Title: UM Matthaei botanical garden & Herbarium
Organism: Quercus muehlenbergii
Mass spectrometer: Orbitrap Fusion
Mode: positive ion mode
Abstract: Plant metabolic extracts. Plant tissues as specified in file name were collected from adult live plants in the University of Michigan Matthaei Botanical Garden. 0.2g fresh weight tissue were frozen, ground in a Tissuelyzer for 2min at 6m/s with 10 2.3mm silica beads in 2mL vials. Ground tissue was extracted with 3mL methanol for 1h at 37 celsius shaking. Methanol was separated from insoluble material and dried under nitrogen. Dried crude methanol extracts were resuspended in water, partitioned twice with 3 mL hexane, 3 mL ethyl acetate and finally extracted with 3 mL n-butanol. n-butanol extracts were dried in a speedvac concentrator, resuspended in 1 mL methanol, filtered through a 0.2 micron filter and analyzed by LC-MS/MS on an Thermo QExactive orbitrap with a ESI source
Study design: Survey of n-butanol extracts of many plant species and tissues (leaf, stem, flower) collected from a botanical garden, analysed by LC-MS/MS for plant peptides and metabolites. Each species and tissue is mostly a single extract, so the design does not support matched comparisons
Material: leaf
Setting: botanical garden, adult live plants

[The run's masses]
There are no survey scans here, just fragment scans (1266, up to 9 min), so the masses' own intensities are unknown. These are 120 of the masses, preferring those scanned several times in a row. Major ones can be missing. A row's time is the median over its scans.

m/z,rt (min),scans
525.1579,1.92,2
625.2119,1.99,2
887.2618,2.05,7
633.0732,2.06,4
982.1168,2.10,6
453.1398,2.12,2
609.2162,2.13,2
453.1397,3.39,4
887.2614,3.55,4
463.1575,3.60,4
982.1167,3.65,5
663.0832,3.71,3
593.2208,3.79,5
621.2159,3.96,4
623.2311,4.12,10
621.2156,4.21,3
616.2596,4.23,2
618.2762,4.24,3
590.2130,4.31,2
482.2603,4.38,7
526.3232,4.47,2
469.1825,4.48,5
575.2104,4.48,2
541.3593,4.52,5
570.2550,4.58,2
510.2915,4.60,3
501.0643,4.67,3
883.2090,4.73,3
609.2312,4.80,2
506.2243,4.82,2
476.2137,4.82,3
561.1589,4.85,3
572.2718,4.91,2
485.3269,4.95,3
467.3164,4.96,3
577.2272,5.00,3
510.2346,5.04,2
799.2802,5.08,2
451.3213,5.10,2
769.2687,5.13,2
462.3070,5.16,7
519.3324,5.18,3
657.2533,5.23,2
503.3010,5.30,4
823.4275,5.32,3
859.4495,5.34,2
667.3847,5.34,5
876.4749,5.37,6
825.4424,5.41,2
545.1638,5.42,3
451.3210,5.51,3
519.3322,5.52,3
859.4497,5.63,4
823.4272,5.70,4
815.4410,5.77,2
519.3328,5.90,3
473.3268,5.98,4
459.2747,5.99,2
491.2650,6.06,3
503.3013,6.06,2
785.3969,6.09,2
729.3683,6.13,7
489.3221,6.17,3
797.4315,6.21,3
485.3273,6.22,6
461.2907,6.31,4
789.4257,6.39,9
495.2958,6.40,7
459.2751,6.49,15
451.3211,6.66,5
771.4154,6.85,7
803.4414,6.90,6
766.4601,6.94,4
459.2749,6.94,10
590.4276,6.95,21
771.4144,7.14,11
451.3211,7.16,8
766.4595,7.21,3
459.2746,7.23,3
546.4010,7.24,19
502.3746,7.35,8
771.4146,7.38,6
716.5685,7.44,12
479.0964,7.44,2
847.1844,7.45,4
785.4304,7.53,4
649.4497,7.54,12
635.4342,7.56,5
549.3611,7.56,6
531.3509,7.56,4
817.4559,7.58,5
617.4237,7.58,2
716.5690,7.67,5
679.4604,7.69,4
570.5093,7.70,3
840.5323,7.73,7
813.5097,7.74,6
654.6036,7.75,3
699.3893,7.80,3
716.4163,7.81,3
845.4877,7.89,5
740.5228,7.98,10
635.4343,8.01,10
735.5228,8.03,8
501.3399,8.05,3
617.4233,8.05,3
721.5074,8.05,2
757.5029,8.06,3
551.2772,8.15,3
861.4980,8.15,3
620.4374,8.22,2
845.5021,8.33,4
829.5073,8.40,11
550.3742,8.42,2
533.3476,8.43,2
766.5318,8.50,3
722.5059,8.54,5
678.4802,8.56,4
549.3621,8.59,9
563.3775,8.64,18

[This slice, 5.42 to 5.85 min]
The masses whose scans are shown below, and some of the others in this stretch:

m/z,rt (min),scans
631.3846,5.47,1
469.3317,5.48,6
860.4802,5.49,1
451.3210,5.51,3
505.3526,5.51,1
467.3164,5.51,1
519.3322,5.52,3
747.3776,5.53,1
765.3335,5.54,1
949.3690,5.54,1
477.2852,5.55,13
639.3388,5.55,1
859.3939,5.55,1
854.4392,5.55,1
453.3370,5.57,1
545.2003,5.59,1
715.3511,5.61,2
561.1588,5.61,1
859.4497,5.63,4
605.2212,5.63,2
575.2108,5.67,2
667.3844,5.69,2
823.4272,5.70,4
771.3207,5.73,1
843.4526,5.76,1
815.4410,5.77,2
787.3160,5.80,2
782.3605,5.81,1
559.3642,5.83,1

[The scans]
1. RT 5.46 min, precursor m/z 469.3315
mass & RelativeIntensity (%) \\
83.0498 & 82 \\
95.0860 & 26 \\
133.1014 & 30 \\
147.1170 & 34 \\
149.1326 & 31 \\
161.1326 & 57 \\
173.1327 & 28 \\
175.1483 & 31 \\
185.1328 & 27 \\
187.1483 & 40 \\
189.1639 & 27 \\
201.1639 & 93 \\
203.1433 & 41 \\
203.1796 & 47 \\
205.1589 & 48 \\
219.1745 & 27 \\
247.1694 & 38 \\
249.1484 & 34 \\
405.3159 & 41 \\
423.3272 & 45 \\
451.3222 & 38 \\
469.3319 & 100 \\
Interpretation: Level 3: related to the [M+H]+ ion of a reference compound, C=C(C)C1CCC2(C(=O)O)CCC3(C)C(CCC4C5(C)CCC(=O)C(C)(C)C5C(O)CC43C)C12, with -H2 (-2.0157 Da). Ion C30H45O4+, neutral C30H44O4. Treat the relationship as a lead only.
Assigned peaks:
  m/z 95.0860 C7H11+
  m/z 133.1014 C10H13+
  m/z 147.1170 C11H15+
  m/z 149.1326 C11H17+
  m/z 161.1326 C12H17+
  m/z 173.1327 C13H17+
  m/z 175.1483 C13H19+
  m/z 185.1328 C14H17+
  m/z 187.1483 C14H19+
  m/z 189.1639 C14H21+
  m/z 201.1639 C15H21+
  m/z 203.1433 C14H19O+
  m/z 203.1796 C15H23+
  m/z 205.1589 C14H21O+
  m/z 219.1745 C15H23O+
  m/z 405.3159 C29H41O+ (loss of CH2O2 + H2O)
  m/z 451.3222 C30H43O3+ (loss of H2O)
  m/z 469.3319 C30H45O4+ precursor

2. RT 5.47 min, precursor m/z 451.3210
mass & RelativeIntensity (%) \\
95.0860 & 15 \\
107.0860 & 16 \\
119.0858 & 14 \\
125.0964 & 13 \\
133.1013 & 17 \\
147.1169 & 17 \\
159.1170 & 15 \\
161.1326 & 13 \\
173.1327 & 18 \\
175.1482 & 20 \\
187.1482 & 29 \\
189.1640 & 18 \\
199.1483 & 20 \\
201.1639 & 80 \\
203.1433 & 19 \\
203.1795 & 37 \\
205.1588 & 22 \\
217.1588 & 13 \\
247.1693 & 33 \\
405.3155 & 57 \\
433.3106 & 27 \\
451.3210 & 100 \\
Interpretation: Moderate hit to Dysolenticin B, C(C)(C)=CC1C=C(C2CCC3(C)C4=CCC5C(C)(C)C(=O)CCC5(C)C4CCC23C)C(=O)O1; C30H42O3 as [M+H]+. The formula is firmer than the structure.
Assigned peaks:
  m/z 107.0860 C8H11+
  m/z 119.0858 C9H11+
  m/z 133.1013 C10H13+
  m/z 147.1169 C11H15+
  m/z 159.1170 C12H15+
  m/z 161.1326 C12H17+
  m/z 173.1327 C13H17+
  m/z 175.1482 C13H19+
  m/z 187.1482 C14H19+
  m/z 189.1640 C14H21+
  m/z 199.1483 C15H19+
  m/z 201.1639 C15H21+
  m/z 203.1795 C15H23+
  m/z 217.1588 C15H21O+
  m/z 405.3155 C29H41O+ (loss of CH2O2)
  m/z 433.3106 C30H41O2+ (loss of H2O)
  m/z 451.3210 C30H43O3+ precursor

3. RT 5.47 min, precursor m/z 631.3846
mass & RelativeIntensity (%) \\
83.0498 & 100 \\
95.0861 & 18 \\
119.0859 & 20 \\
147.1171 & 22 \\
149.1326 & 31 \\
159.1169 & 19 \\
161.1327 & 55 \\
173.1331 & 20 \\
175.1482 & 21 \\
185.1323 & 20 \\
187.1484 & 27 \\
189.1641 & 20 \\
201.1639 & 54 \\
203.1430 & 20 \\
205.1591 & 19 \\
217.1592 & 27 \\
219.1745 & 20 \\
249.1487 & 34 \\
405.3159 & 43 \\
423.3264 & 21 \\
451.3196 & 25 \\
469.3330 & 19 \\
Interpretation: Composition C36H55O9+; not identified further.
Assigned peaks:
  m/z 83.0498 C5H7O+
  m/z 95.0861 C7H11+
  m/z 119.0859 C9H11+
  m/z 147.1171 C11H15+
  m/z 149.1326 C11H17+
  m/z 159.1169 C12H15+
  m/z 161.1327 C12H17+
  m/z 173.1331 C13H17+
  m/z 175.1482 C13H19+
  m/z 185.1323 C14H17+
  m/z 187.1484 C14H19+
  m/z 189.1641 C14H21+
  m/z 201.1639 C15H21+
  m/z 203.1430 C14H19O+
  m/z 205.1591 C14H21O+
  m/z 217.1592 C15H21O+
  m/z 219.1745 C15H23O+
  m/z 249.1487 C15H21O3+
  m/z 405.3159 C29H41O+
  m/z 423.3264 C29H43O2+
  m/z 451.3196 C30H43O3+ (loss of C6H12O6)
  m/z 469.3330 C30H45O4+ (loss of C6H10O5)

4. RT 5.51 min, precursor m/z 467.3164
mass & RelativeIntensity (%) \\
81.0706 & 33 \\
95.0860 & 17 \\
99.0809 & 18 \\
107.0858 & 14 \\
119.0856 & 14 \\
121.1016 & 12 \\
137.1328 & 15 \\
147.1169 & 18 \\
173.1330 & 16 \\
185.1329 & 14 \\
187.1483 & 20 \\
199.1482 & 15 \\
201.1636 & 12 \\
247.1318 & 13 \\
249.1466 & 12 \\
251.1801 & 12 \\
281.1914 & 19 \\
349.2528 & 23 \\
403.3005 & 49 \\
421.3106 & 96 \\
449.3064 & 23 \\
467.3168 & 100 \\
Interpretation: Composition C30H43O4+; not identified further.
Assigned peaks:
  m/z 81.0706 C6H9+
  m/z 95.0860 C7H11+
  m/z 99.0809 C6H11O+
  m/z 107.0858 C8H11+
  m/z 119.0856 C9H11+
  m/z 121.1016 C9H13+
  m/z 137.1328 C10H17+
  m/z 147.1169 C11H15+
  m/z 173.1330 C13H17+
  m/z 185.1329 C14H17+
  m/z 187.1483 C14H19+
  m/z 199.1482 C15H19+
  m/z 201.1636 C15H21+
  m/z 251.1801 C19H23+
  m/z 281.1914 C20H25O+ (loss of C10H18O3)
  m/z 349.2528 C25H33O+ (loss of C5H10O3)
  m/z 403.3005 C29H39O+ (loss of CH2O2 + H2O)
  m/z 421.3106 C29H41O2+ (loss of CH2O2)
  m/z 449.3064 C30H41O3+ (loss of H2O)
  m/z 467.3168 C30H43O4+ precursor

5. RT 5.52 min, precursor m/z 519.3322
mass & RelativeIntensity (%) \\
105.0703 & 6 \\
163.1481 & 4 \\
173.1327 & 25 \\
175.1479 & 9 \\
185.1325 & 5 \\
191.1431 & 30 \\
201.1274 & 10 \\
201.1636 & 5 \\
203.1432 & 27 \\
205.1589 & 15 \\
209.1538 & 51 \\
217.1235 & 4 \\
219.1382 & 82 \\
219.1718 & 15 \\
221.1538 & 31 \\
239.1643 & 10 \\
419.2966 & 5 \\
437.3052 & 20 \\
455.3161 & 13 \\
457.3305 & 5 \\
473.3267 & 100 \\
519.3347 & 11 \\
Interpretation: Tentatively CC1(C)CCC2(C(=O)O)CCC3(C)C(=CCC4C5(C)CC(O)C(O)C(C)(C(=O)O)C5CCC43C)C2C1O or a related isomer (C30H46O7, [M+H]+).
Assigned peaks:
  m/z 105.0703 C8H9+
  m/z 163.1481 C12H19+
  m/z 173.1327 C13H17+
  m/z 175.1479 C13H19+
  m/z 185.1325 C14H17+
  m/z 191.1431 C13H19O+
  m/z 201.1274 C14H17O+
  m/z 201.1636 C15H21+
  m/z 203.1432 C14H19O+
  m/z 205.1589 C14H21O+
  m/z 209.1538 C13H21O2+
  m/z 217.1235 C14H17O2+
  m/z 219.1382 C14H19O2+
  m/z 221.1538 C14H21O2+
  m/z 239.1643 C14H23O3+
  m/z 419.2966 C29H39O2+
  m/z 437.3052 C29H41O3+
  m/z 455.3161 C29H43O4+ (loss of CH2O2 + H2O)
  m/z 457.3305 C29H45O4+ (loss of CH2O3)
  m/z 473.3267 C29H45O5+ (loss of CH2O2)
  m/z 519.3347 C30H47O7+ precursor

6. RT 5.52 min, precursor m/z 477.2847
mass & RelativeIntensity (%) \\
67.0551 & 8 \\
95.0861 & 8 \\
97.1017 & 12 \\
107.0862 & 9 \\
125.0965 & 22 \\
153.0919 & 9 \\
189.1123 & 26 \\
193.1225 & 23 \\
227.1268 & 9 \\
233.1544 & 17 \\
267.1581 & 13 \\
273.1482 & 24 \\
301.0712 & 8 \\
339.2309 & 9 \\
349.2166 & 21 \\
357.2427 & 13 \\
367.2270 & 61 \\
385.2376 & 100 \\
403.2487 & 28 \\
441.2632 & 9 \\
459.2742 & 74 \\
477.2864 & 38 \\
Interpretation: Composition C27H41O7+; not identified further.
Assigned peaks:
  m/z 67.0551 C5H7+
  m/z 95.0861 C7H11+
  m/z 97.1017 C7H13+
  m/z 107.0862 C8H11+
  m/z 125.0965 C8H13O+
  m/z 153.0919 C9H13O2+
  m/z 189.1123 C9H17O4+
  m/z 193.1225 C12H17O2+
  m/z 233.1544 C15H21O2+
  m/z 267.1581 C15H23O4+
  m/z 273.1482 C17H21O3+
  m/z 339.2309 C23H31O2+ (loss of C4H10O5)
  m/z 349.2166 C24H29O2+
  m/z 357.2427 C23H33O3+ (loss of C4H8O4)
  m/z 367.2270 C24H31O3+
  m/z 385.2376 C24H33O4+ (loss of C3H8O3)
  m/z 403.2487 C24H35O5+ (loss of C3H6O2)
  m/z 441.2632 C27H37O5+ (loss of 2 H2O)
  m/z 459.2742 C27H39O6+ (loss of H2O)
  m/z 477.2864 C27H41O7+ precursor

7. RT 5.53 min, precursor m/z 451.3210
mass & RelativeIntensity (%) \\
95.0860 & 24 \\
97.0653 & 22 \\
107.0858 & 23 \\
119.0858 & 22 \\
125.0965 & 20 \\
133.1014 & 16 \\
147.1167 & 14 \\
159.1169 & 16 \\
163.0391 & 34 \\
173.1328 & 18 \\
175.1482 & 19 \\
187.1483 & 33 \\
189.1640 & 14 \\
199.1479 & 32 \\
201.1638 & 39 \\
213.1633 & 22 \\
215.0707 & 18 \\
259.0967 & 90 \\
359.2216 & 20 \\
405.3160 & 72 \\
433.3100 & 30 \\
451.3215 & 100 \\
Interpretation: Composition C30H43O3+; not identified further.
Assigned peaks:
  m/z 95.0860 C7H11+
  m/z 97.0653 C6H9O+
  m/z 107.0858 C8H11+
  m/z 119.0858 C9H11+
  m/z 125.0965 C8H13O+
  m/z 133.1014 C10H13+
  m/z 147.1167 C11H15+
  m/z 159.1169 C12H15+
  m/z 163.0391 C9H7O3+
  m/z 173.1328 C13H17+
  m/z 175.1482 C13H19+
  m/z 187.1483 C14H19+
  m/z 189.1640 C14H21+
  m/z 199.1479 C15H19+
  m/z 201.1638 C15H21+
  m/z 213.1633 C16H21+
  m/z 215.0707 C13H11O3+
  m/z 405.3160 C29H41O+ (loss of CH2O2)
  m/z 433.3100 C30H41O2+ (loss of H2O)
  m/z 451.3215 C30H43O3+ precursor

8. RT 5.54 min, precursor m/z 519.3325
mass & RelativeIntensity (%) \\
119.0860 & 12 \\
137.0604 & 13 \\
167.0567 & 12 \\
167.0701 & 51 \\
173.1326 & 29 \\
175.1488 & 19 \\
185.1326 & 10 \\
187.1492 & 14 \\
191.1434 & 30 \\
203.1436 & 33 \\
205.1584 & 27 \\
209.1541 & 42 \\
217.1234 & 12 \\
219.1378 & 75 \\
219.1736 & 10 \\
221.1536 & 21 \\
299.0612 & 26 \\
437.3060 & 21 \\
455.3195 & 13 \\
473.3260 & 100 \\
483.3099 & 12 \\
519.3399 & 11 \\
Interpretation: Tentatively CC1(C)CCC2(C(=O)O)CCC3(C)C(=CCC4C5(C)CC(O)C(O)C(C)(C(=O)O)C5CCC43C)C2C1O or a related isomer (C30H46O7, [M+H]+).
Assigned peaks:
  m/z 119.0860 C9H11+
  m/z 137.0604 C8H9O2+
  m/z 167.0701 C9H11O3+
  m/z 173.1326 C13H17+
  m/z 175.1488 C13H19+
  m/z 185.1326 C14H17+
  m/z 187.1492 C14H19+
  m/z 191.1434 C13H19O+
  m/z 203.1436 C14H19O+
  m/z 205.1584 C14H21O+
  m/z 209.1541 C13H21O2+
  m/z 217.1234 C14H17O2+
  m/z 219.1378 C14H19O2+
  m/z 219.1736 C15H23O+
  m/z 221.1536 C14H21O2+
  m/z 437.3060 C29H41O3+
  m/z 473.3260 C29H45O5+ (loss of CH2O2)
  m/z 483.3099 C30H43O5+ (loss of 2 H2O)

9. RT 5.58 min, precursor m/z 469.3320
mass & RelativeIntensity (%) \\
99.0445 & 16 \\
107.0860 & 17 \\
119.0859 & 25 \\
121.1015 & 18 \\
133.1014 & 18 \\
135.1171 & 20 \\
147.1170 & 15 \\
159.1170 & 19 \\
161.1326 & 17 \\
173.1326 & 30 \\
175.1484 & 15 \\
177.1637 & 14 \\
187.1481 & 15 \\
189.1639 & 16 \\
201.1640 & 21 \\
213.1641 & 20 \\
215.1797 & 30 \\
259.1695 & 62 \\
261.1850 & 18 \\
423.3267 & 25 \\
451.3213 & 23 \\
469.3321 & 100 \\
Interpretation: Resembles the [M+H-H2O]+ spectrum of Asiatic Acid (CC1CCC2(C(=O)O)CCC3(C)C(=CCC4C5(C)CC(O)C(O)C(C)(CO)C5CCC43C)C2C1C, m/z 471.3469); the precursor differs by -H2. That gives C30H45O4+. The link is tentative.
Assigned peaks:
  m/z 107.0860 C8H11+
  m/z 119.0859 C9H11+
  m/z 121.1015 C9H13+
  m/z 133.1014 C10H13+
  m/z 135.1171 C10H15+
  m/z 147.1170 C11H15+
  m/z 159.1170 C12H15+
  m/z 161.1326 C12H17+
  m/z 173.1326 C13H17+
  m/z 175.1484 C13H19+
  m/z 177.1637 C13H21+
  m/z 187.1481 C14H19+
  m/z 189.1639 C14H21+
  m/z 201.1640 C15H21+
  m/z 213.1641 C16H21+
  m/z 215.1797 C16H23+
  m/z 259.1695 C17H23O2+
  m/z 261.1850 C17H25O2+
  m/z 423.3267 C29H43O2+ (loss of CH2O2)
  m/z 451.3213 C30H43O3+ (loss of H2O)
  m/z 469.3321 C30H45O4+ precursor

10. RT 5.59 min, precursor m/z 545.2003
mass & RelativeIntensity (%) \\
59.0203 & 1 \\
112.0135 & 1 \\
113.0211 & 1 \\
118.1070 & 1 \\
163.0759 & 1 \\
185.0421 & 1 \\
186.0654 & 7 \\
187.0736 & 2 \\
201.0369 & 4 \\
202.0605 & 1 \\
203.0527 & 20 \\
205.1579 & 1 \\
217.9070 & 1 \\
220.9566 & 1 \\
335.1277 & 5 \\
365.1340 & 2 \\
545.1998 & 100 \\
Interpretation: Level 3: related to the [M+Na]+ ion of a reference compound, COc1ccc(C(OC2OC(CO)C(O)C(O)C2O)C(CO)Oc2ccc(C=CCO)cc2OC)cc1O, with -O (-15.9949 Da). So [M+Na]+ of C26H34O11. Treat the relationship as a lead only.
Assigned peaks:
  m/z 113.0211 C3H6NaO3+
  m/z 163.0759 C10H11O2+
  m/z 185.0421 C6H10NaO5+
  m/z 186.0654 C10H11NaO2+•
  m/z 201.0369 C6H10NaO6+
  m/z 203.0527 C6H12NaO6+
  m/z 545.1998 C26H34NaO11+ precursor

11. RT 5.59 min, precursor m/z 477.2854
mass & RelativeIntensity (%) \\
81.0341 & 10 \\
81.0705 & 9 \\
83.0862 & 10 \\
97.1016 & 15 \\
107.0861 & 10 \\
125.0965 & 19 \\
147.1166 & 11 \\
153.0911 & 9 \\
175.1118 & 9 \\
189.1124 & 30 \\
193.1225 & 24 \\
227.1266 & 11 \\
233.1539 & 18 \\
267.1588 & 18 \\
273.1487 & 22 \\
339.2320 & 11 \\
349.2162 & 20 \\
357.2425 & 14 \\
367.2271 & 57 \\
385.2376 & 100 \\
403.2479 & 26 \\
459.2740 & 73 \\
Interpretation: Mass differences fit H2O to 459.2740. Formula candidates: C27H41O7+, score 0.84; C28H37N4O3+, score 0.16. The first would be C27H40O7 as [M+H]+. Under C27H41O7+: assigned product ions: 459.2740 C27H39O6+, 403.2479 C24H35O5+, 385.2376 C24H33O4+, 367.2271 C24H31O3+, 357.2425 C23H33O3+, 349.2162 C24H29O2+, 339.2320 C23H31O2+, 273.1487 C17H21O3+, 267.1588 C15H23O4+, 233.1539 C15H21O2+, 193.1225 C12H17O2+, 189.1124 C9H17O4+, 175.1118 C12H15O+, 153.0911 C9H13O2+, 147.1166 C11H15+, 125.0965 C8H13O+, 107.0861 C8H11+, 97.1016 C7H13+, 83.0862 C6H11+, 81.0705 C6H9+, 81.0341 C5H5O+. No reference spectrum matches.

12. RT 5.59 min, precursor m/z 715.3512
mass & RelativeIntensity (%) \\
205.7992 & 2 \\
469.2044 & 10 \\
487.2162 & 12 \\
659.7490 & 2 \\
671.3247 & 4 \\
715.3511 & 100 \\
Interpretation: Formula candidates: C33H56NaO15+, score 0.35. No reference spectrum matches.

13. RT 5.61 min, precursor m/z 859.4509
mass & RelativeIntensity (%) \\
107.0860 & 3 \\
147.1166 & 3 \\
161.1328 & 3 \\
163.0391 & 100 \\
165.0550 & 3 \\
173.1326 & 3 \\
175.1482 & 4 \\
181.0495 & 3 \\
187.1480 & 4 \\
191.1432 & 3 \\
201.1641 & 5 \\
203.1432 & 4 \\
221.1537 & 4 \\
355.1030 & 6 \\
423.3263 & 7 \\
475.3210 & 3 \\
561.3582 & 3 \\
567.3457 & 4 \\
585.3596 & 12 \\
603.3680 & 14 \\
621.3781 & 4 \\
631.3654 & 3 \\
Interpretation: Ion formula probably C46H67O15+. Another ion of the same compound would help confirm this.
Assigned peaks:
  m/z 163.0391 C9H7O3+
  m/z 201.1641 C15H21+
  m/z 221.1537 C14H21O2+
  m/z 355.1030 C16H19O9+
  m/z 423.3263 C29H43O2+
  m/z 585.3596 C38H49O5+
  m/z 603.3680 C38H51O6+
  m/z 621.3781 C38H53O7+

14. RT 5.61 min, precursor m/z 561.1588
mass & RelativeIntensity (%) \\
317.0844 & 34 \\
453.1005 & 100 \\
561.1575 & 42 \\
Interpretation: Likely formula C25H30O13 ([M+Na]+, ion C25H30NaO13+).
Assigned peaks:
  m/z 317.0844 C11H18NaO9+
  m/z 453.1005 C18H22NaO12+ (loss of C7H8O)
  m/z 561.1575 C25H30NaO13+ precursor

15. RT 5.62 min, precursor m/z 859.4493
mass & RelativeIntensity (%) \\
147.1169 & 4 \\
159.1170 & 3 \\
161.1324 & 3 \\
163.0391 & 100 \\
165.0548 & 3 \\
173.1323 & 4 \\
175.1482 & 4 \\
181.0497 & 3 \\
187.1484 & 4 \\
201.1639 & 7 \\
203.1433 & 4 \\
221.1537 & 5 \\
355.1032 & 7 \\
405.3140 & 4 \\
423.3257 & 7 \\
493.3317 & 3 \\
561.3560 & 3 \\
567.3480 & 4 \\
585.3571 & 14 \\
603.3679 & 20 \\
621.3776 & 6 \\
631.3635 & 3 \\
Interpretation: Ion formula probably C46H67O15+. Another ion of the same compound would help confirm this.
Assigned peaks:
  m/z 147.1169 C11H15+
  m/z 163.0391 C9H7O3+
  m/z 201.1639 C15H21+
  m/z 221.1537 C14H21O2+
  m/z 355.1032 C16H19O9+
  m/z 423.3257 C29H43O2+
  m/z 585.3571 C38H49O5+
  m/z 603.3679 C38H51O6+
  m/z 621.3776 C38H53O7+

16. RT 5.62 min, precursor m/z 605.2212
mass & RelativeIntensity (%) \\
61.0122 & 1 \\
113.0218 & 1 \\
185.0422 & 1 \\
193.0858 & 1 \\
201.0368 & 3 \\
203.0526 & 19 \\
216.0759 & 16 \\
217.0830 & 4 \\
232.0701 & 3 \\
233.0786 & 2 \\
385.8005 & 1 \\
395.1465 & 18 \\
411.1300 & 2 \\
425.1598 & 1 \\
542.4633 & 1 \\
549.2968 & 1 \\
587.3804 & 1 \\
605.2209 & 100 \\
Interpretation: Likely formula C28H38O13 ([M+Na]+, ion C28H38NaO13+).
Assigned peaks:
  m/z 113.0218 C3H6NaO3+
  m/z 185.0422 C6H10NaO5+
  m/z 193.0858 C11H13O3+
  m/z 201.0368 C6H10NaO6+
  m/z 203.0526 C6H12NaO6+
  m/z 216.0759 C11H13NaO3+•
  m/z 217.0830 C11H14NaO3+
  m/z 232.0701 C11H13NaO4+•
  m/z 233.0786 C11H14NaO4+
  m/z 395.1465 C21H24NaO6+
  m/z 411.1300 C19H23O10+ (loss of C9H15NaO3)
  m/z 425.1598 C22H26NaO7+ (loss of C6H12O6)
  m/z 605.2209 C28H38NaO13+ precursor
Ranked candidates for C28H38O13 [M+Na]+:
  0.13 CC=Cc1cc(OC)c(OC(CO)C(OC2OC(CO)C(O)C(O)C2O)c2cc(OC)c(O)c(OC)c2)c(OC)c1 (in silico)
  0.87 something else

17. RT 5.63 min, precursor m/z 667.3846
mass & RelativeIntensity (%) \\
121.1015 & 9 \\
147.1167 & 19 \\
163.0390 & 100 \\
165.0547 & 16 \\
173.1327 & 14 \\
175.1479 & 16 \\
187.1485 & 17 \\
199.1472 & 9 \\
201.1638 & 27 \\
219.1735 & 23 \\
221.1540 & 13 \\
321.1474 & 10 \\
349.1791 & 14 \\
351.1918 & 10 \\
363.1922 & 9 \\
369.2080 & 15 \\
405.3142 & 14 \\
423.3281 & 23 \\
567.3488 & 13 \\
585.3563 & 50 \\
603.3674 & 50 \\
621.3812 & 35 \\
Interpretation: Likely formula C39H54O9 ([M+H]+, ion C39H55O9+).
Assigned peaks:
  m/z 121.1015 C9H13+
  m/z 147.1167 C11H15+
  m/z 163.0390 C9H7O3+
  m/z 165.0547 C9H9O3+
  m/z 173.1327 C13H17+
  m/z 175.1479 C13H19+
  m/z 187.1485 C14H19+
  m/z 201.1638 C15H21+
  m/z 219.1735 C15H23O+
  m/z 221.1540 C14H21O2+
  m/z 321.1474 C21H21O3+
  m/z 349.1791 C23H25O3+
  m/z 369.2080 C23H29O4+
  m/z 405.3142 C29H41O+
  m/z 423.3281 C29H43O2+
  m/z 567.3488 C38H47O4+
  m/z 585.3563 C38H49O5+
  m/z 603.3674 C38H51O6+ (loss of CH2O2 + H2O)
  m/z 621.3812 C38H53O7+ (loss of CH2O2)

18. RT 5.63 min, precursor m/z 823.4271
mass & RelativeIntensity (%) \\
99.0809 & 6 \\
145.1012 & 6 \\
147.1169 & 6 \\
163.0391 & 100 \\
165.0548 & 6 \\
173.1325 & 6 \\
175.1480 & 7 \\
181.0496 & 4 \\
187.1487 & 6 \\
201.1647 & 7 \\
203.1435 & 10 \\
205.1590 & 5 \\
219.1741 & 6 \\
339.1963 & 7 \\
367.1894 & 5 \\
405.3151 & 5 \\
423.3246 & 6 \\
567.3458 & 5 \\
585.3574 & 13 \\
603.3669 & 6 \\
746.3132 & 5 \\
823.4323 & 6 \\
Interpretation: Ion formula probably C46H63O13+.
Assigned peaks:
  m/z 99.0809 C6H11O+
  m/z 145.1012 C11H13+
  m/z 147.1169 C11H15+
  m/z 163.0391 C9H7O3+
  m/z 165.0548 C9H9O3+
  m/z 173.1325 C13H17+
  m/z 175.1480 C13H19+
  m/z 181.0496 C9H9O4+
  m/z 187.1487 C14H19+
  m/z 201.1647 C15H21+
  m/z 203.1435 C14H19O+
  m/z 205.1590 C14H21O+
  m/z 219.1741 C15H23O+
  m/z 339.1963 C22H27O3+
  m/z 367.1894 C23H27O4+
  m/z 405.3151 C29H41O+
  m/z 423.3246 C29H43O2+
  m/z 567.3458 C38H47O4+
  m/z 585.3574 C38H49O5+
  m/z 603.3669 C38H51O6+
  m/z 823.4323 C46H63O13+ precursor

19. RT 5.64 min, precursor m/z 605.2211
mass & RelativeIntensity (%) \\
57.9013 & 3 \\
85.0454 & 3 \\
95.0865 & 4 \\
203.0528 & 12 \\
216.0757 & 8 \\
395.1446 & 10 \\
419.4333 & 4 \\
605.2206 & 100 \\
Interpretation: Ion formula probably C28H38NaO13+.
Assigned peaks:
  m/z 95.0865 C7H11+
  m/z 203.0528 C6H12NaO6+
  m/z 216.0757 C11H13NaO3+•
  m/z 605.2206 C28H38NaO13+ precursor
Ranked candidates for C28H38O13 [M+Na]+:
  0.20 COc1cc(CC2COC(c3cc(OC)c(O)c(OC)c3)C2COC2OC(CO)C(O)C(O)C2O)cc(OC)c1O
  0.80 something else

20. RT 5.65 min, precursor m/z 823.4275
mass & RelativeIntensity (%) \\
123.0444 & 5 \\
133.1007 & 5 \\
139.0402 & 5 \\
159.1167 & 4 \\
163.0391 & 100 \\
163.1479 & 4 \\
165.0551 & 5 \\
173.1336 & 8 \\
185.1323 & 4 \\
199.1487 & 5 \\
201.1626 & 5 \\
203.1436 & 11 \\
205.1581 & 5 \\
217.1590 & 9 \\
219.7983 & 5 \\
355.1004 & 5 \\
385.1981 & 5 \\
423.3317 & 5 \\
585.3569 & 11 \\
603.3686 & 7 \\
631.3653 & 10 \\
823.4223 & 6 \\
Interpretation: Ion formula probably C46H63O13+. A better scan would help confirm this.
Assigned peaks:
  m/z 123.0444 C7H7O2+
  m/z 133.1007 C10H13+
  m/z 139.0402 C7H7O3+
  m/z 159.1167 C12H15+
  m/z 163.0391 C9H7O3+
  m/z 163.1479 C12H19+
  m/z 165.0551 C9H9O3+
  m/z 173.1336 C13H17+
  m/z 185.1323 C14H17+
  m/z 199.1487 C15H19+
  m/z 203.1436 C14H19O+
  m/z 205.1581 C14H21O+
  m/z 217.1590 C15H21O+
  m/z 423.3317 C22H47O7+
  m/z 585.3569 C38H49O5+
  m/z 603.3686 C38H51O6+
  m/z 631.3653 C39H51O7+ (loss of C7H12O6)
  m/z 823.4223 C46H63O13+ precursor

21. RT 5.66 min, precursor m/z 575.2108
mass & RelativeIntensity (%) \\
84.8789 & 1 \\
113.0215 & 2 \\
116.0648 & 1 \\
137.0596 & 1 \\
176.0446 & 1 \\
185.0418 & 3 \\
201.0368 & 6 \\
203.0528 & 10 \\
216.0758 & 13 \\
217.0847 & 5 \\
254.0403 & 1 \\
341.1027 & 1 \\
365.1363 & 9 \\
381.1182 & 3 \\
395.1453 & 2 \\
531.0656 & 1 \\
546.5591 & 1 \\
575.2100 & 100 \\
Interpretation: Likely formula C27H36O12 ([M+Na]+, ion C27H36NaO12+).
Assigned peaks:
  m/z 113.0215 C3H6NaO3+
  m/z 137.0596 C8H9O2+
  m/z 185.0418 C6H10NaO5+
  m/z 201.0368 C6H10NaO6+
  m/z 203.0528 C6H12NaO6+
  m/z 216.0758 C11H13NaO3+•
  m/z 217.0847 C11H14NaO3+
  m/z 341.1027 C19H17O6+
  m/z 365.1363 C20H22NaO5+
  m/z 395.1453 C21H24NaO6+ (loss of C6H12O6)
  m/z 575.2100 C27H36NaO12+ precursor
Ranked candidates for C27H36O12 [M+Na]+:
  0.13 C=CCc1cc(OC)c(OC(CO)C(OC2OC(CO)C(O)C(O)C2O)c2ccc(O)c(OC)c2)c(OC)c1 (in silico)
  0.08 COCC=Cc1ccc(OC(CO)C(OC2OC(CO)C(O)C(O)C2O)c2ccc(O)c(OC)c2)c(OC)c1 (in silico)
  0.79 something else

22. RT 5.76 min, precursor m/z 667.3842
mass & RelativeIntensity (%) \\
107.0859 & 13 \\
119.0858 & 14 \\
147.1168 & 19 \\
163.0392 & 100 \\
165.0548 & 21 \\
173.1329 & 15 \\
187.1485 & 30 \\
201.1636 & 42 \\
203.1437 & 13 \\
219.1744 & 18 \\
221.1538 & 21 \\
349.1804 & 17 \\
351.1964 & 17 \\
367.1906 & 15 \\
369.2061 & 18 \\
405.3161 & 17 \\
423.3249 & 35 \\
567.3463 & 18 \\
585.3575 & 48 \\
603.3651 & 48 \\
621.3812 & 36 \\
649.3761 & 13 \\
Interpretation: Likely formula C39H54O9 ([M+H]+, ion C39H55O9+).
Assigned peaks:
  m/z 107.0859 C8H11+
  m/z 119.0858 C9H11+
  m/z 147.1168 C11H15+
  m/z 163.0392 C9H7O3+
  m/z 165.0548 C9H9O3+
  m/z 173.1329 C13H17+
  m/z 187.1485 C14H19+
  m/z 201.1636 C15H21+
  m/z 203.1437 C14H19O+
  m/z 219.1744 C15H23O+
  m/z 221.1538 C14H21O2+
  m/z 349.1804 C23H25O3+
  m/z 351.1964 C23H27O3+
  m/z 367.1906 C23H27O4+
  m/z 369.2061 C23H29O4+
  m/z 405.3161 C29H41O+
  m/z 423.3249 C29H43O2+
  m/z 567.3463 C38H47O4+
  m/z 585.3575 C38H49O5+
  m/z 621.3812 C38H53O7+ (loss of CH2O2)
  m/z 649.3761 C39H53O8+ (loss of H2O)

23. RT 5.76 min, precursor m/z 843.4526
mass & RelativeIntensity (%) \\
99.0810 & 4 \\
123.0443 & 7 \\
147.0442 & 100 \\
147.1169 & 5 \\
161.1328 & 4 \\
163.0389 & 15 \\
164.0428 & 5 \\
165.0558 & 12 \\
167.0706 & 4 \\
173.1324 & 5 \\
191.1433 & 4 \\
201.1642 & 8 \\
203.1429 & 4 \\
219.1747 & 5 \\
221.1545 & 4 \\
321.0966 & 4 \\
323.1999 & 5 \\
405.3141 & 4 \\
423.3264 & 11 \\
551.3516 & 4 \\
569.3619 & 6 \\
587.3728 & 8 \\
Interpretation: By mass alone: 147.1169 C11H15+, 123.0443 C7H7O2+. Formula: undetermined. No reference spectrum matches.

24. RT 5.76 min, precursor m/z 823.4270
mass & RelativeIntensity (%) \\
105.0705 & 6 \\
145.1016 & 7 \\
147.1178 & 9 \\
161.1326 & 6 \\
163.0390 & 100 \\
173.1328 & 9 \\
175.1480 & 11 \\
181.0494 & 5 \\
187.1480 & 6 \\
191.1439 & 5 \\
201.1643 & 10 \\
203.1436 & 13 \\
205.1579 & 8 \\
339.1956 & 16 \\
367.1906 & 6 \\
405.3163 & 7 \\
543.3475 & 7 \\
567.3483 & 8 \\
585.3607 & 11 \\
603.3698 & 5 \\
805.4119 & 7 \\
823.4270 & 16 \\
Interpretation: Ion formula probably C46H63O13+.
Assigned peaks:
  m/z 105.0705 C8H9+
  m/z 145.1016 C11H13+
  m/z 147.1178 C11H15+
  m/z 161.1326 C12H17+
  m/z 163.0390 C9H7O3+
  m/z 173.1328 C13H17+
  m/z 175.1480 C13H19+
  m/z 181.0494 C9H9O4+
  m/z 187.1480 C14H19+
  m/z 191.1439 C13H19O+
  m/z 201.1643 C15H21+
  m/z 203.1436 C14H19O+
  m/z 339.1956 C22H27O3+
  m/z 367.1906 C23H27O4+
  m/z 405.3163 C29H41O+
  m/z 543.3475 C36H47O4+
  m/z 567.3483 C38H47O4+
  m/z 585.3607 C38H49O5+
  m/z 603.3698 C38H51O6+
  m/z 823.4270 C46H63O13+ precursor

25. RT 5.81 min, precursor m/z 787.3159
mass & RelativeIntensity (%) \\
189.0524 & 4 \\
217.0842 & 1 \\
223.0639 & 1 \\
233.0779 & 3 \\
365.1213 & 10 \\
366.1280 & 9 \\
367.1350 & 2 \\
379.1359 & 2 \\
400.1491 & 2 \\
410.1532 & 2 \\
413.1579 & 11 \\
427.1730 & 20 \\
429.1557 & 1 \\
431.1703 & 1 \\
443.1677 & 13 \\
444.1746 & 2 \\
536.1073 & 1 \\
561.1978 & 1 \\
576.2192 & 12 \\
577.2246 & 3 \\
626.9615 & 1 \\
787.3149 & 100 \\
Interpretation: Likely formula C38H52O16 ([M+Na]+, ion C38H52NaO16+).
Assigned peaks:
  m/z 189.0524 C9H10NaO3+
  m/z 217.0842 C11H14NaO3+
  m/z 233.0779 C11H14NaO4+
  m/z 365.1213 C16H22NaO8+
  m/z 366.1280 C16H23NaO8+•
  m/z 379.1359 C17H24NaO8+
  m/z 413.1579 C21H26NaO7+
  m/z 427.1730 C22H28NaO7+
  m/z 429.1557 C23H25O8+
  m/z 443.1677 C22H28NaO8+
  m/z 787.3149 C38H52NaO16+ precursor

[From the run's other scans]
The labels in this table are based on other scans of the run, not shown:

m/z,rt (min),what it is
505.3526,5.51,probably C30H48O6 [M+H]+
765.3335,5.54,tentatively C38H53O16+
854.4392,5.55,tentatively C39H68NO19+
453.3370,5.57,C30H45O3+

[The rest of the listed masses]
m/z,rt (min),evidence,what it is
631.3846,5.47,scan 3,C36H55O9+
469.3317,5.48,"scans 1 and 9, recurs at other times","probably C30H44O4 [M+H]+ (perhaps background, or a peak's tail)"
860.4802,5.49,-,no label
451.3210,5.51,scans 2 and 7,"tentatively Dysolenticin B or an isomer, C30H42O3 [M+H]+"
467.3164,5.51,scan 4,C30H43O4+
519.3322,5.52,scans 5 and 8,"tentatively CC1(C)CCC2(C(=O)O)CCC3(C)C(=CCC4C5(C)CC(O)C(O)C(C)(C(=O)O)C5CCC43C)C2C1O or an isomer, C30H46O7 [M+H]+"
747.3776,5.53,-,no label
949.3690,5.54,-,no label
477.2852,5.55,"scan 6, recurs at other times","C27H41O7+ (perhaps background, or a peak's tail)"
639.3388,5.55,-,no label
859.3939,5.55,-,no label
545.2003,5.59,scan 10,probably C26H34O11 [M+Na]+
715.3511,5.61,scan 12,no label
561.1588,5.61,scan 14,probably C25H30O13 [M+Na]+
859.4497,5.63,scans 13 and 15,tentatively C46H67O15+
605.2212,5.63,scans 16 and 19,probably C28H38O13 [M+Na]+
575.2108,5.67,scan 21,probably C27H36O12 [M+Na]+
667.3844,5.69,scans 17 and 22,probably C39H54O9 [M+H]+
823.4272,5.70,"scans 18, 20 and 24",tentatively C46H63O13+
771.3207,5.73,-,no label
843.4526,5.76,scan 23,no label
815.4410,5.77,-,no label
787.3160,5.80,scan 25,probably C38H52O16 [M+Na]+
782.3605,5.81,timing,probably [M+NH4]+ of the molecule that gives 787.3160 (C38H52O16)
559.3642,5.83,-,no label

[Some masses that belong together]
- At 5.80 min, 2 masses probably come from one molecule, C38H52O16: 787.3160 [M+Na]+ and 782.3605 [M+NH4]+.